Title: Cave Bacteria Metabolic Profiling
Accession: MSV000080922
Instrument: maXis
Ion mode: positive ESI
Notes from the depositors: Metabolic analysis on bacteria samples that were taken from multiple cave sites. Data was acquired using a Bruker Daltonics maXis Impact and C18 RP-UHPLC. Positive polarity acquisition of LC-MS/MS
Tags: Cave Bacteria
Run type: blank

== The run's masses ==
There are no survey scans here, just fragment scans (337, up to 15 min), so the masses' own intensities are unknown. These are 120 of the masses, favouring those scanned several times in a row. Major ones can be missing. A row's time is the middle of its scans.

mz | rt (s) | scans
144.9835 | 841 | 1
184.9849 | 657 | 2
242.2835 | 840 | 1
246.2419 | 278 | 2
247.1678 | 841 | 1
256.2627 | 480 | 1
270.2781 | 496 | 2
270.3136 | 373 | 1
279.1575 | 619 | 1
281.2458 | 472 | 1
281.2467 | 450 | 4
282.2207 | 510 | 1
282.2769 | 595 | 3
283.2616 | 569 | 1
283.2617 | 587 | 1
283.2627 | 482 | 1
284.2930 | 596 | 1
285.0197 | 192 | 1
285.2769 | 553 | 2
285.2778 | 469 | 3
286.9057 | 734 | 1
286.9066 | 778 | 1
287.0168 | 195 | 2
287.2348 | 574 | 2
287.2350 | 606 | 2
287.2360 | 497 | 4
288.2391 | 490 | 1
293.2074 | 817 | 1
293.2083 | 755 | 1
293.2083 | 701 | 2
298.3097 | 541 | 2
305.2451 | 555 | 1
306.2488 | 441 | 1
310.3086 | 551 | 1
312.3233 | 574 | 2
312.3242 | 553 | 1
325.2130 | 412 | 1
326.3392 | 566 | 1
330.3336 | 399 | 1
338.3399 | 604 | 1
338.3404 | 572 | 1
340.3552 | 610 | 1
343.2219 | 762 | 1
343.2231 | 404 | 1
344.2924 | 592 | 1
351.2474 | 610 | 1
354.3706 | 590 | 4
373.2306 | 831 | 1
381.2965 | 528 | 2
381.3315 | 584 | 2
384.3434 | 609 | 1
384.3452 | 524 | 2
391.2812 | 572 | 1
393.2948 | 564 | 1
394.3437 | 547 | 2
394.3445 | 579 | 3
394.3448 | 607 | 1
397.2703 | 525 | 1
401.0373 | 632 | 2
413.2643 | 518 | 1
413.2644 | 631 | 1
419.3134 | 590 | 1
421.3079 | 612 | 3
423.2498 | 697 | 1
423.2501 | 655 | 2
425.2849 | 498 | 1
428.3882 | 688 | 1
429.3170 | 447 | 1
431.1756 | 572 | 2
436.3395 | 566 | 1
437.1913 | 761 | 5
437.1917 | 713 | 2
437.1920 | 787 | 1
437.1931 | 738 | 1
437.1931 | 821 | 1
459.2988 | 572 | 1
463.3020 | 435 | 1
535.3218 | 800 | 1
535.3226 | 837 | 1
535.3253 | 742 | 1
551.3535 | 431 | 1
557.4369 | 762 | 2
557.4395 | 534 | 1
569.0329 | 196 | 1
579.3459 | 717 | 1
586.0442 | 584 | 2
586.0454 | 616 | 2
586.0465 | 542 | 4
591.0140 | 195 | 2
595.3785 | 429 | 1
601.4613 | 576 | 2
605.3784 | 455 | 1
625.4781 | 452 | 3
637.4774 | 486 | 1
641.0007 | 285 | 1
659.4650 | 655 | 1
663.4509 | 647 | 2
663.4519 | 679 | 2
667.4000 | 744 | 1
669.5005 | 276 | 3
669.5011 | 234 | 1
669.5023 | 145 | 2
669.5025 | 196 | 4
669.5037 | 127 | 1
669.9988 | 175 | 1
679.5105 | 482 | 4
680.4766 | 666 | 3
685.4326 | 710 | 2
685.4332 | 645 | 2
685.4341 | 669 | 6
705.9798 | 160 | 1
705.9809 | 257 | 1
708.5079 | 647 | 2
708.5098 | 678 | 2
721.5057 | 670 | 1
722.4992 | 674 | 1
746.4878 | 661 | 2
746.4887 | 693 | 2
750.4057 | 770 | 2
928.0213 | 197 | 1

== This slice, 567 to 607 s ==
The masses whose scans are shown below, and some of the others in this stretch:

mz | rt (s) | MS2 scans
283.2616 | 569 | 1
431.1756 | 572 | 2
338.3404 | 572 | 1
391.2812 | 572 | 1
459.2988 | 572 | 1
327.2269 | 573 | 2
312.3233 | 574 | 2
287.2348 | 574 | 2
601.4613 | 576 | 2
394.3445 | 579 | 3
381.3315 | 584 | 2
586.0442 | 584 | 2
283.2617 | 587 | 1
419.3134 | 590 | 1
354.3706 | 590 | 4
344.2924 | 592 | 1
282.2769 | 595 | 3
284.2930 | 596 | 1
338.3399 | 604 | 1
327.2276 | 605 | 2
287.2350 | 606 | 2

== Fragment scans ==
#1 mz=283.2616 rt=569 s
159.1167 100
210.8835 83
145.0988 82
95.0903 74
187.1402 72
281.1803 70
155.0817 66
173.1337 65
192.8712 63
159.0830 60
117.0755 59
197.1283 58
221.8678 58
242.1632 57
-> Ion formula probably C18H35O2+. This scan alone may not settle the call. Some main peaks are unassigned, so the spectrum may be mixed.

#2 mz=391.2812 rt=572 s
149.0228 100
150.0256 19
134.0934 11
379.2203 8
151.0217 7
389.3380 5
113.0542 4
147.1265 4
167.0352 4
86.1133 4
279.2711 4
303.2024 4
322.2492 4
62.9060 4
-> C24H39O4+; most likely C24H38O4 as [M+H]+. No structure assigned. (p = 0.86). Class: Benzene and substituted derivatives.
Peak formulas, by exact mass: m/z 149.0228 C8H5O3+ | m/z 167.0352 C8H7O4+ | m/z 279.2711 C19H35O+
Possible structures for C24H38O4 [M+H]+ (probability): Dioctyl Phthalate, CCCCCCCCOC(=O)c1ccccc1C(=O)OCCCCCCCC, p=0.05 | 2-hexadecoxycarbonylbenzoic acid, CCCCCCCCCCCCCCCCOC(=O)c1ccccc1C(=O)O, p=0.05 | 2-O-pentan-2-yl 1-O-undecyl benzene-1,2-dicarboxylate, CCCCCCCCCCCOC(=O)c1ccccc1C(=O)OC(C)CCC, p=0.03 | not listed, p=0.87

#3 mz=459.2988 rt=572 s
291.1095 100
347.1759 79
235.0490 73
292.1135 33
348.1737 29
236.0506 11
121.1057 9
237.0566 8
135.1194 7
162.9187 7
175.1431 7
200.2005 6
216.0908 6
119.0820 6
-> Ion formula C28H44O3P+; adduct and structure open. This scan alone may not settle the call. Some main peaks are unassigned, so the spectrum may be mixed.

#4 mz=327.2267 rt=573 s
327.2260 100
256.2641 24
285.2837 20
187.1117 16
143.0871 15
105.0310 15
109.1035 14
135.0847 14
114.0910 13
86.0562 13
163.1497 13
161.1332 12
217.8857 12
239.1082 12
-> Ion formula probably C20H32NaO2+. Another ion of the same compound would help confirm this.

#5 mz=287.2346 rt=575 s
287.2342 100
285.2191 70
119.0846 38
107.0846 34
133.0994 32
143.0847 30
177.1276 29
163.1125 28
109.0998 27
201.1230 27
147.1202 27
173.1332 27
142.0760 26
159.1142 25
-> Ion formula probably C20H31O+. (p = 0.86).
Peak formulas, by exact mass: m/z 107.0846 C8H11+ | m/z 109.0998 C8H13+ | m/z 119.0846 C9H11+ | m/z 133.0994 C10H13+ | m/z 143.0847 C11H11+ | m/z 163.1125 C11H15O+ | m/z 173.1332 C13H17+ | m/z 177.1276 C12H17O+ | m/z 287.2342 C20H31O+ precursor

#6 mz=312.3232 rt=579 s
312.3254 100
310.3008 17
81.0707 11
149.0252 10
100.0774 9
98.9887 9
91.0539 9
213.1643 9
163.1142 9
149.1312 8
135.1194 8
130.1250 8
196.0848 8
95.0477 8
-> Ion formula probably C20H42NO+. This scan alone may not settle the call.

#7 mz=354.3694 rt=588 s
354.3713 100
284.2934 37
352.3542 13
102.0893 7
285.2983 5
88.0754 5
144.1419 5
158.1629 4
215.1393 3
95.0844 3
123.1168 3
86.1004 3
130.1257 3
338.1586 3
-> C23H48NO+; most likely C23H47NO as [M+H]+. No structure assigned. This scan alone may not settle the call. (p = 0.86).
Peak formulas, by exact mass: m/z 88.0754 C4H10NO+ | m/z 95.0844 C7H11+ | m/z 123.1168 C9H15+ | m/z 284.2934 C18H38NO+ loss of C5H10 | m/z 354.3713 C23H48NO+ precursor
Possible structures for C23H47NO [M+H]+ (probability): amylamine-C18:0, CCCCCCCCCCCCCCCCCC(=O)NCCCCC, p=0.11 | N-(3-methylbutyl)octadecanamide, CCCCCCCCCCCCCCCCCC(=O)NCCC(C)C, p=0.10 | not listed, p=0.79

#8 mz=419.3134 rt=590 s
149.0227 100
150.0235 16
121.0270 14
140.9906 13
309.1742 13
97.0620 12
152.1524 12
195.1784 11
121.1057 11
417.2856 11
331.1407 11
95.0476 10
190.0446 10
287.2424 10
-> Ion formula probably C26H43O4+. This scan alone may not settle the call.

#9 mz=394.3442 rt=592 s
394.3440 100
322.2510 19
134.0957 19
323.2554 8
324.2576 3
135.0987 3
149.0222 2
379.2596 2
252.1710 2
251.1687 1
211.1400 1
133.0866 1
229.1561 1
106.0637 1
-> [M+H]+ of C28H43N; a weak lead is DODPA, CC(C)(C)CC(C)(C)c1ccc(Nc2ccc(C(C)(C)CC(C)(C)C)cc2)cc1 or something close to it. This scan alone may not settle the call. (p = 0.67).
Peak formulas, by exact mass: m/z 106.0637 C7H8N+ | m/z 134.0957 C9H12N+ | m/z 322.2510 C23H32N+ loss of C5H12 | m/z 394.3440 C28H44N+ precursor
Possible structures for C28H43N [M+H]+ (probability): DODPA, CC(C)(C)CC(C)(C)c1ccc(Nc2ccc(C(C)(C)CC(C)(C)C)cc2)cc1, p=0.35 | not listed, p=0.65

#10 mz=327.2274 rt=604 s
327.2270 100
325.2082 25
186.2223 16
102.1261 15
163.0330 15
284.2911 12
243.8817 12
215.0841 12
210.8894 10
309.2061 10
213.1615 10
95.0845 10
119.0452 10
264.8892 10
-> Ion formula probably C20H32NaO2+. Another ion of the same compound would help confirm this.

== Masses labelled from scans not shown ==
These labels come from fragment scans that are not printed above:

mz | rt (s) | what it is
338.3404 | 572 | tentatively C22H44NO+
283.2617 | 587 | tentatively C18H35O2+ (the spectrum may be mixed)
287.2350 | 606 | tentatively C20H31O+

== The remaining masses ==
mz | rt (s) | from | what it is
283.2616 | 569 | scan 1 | tentatively C18H35O2+ (the spectrum may be mixed)
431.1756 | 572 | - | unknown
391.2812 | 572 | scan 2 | probably C24H38O4 [M+H]+
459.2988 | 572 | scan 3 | probably C28H44O3P+ (the spectrum may be mixed)
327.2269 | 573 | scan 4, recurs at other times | tentatively C20H32NaO2+ (perhaps background, or a peak's tail)
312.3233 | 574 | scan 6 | tentatively C20H42NO+
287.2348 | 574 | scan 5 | tentatively C20H31O+
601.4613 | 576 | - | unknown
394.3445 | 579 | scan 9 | tentatively DODPA or an isomer, C28H43N [M+H]+, usually a lab contaminant
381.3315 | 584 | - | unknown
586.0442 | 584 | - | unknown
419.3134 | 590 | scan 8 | tentatively C26H43O4+
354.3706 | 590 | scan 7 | probably C23H47NO [M+H]+
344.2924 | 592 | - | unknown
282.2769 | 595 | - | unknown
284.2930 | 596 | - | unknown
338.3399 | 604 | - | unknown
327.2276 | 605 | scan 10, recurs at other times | tentatively C20H32NaO2+ (perhaps background, or a peak's tail)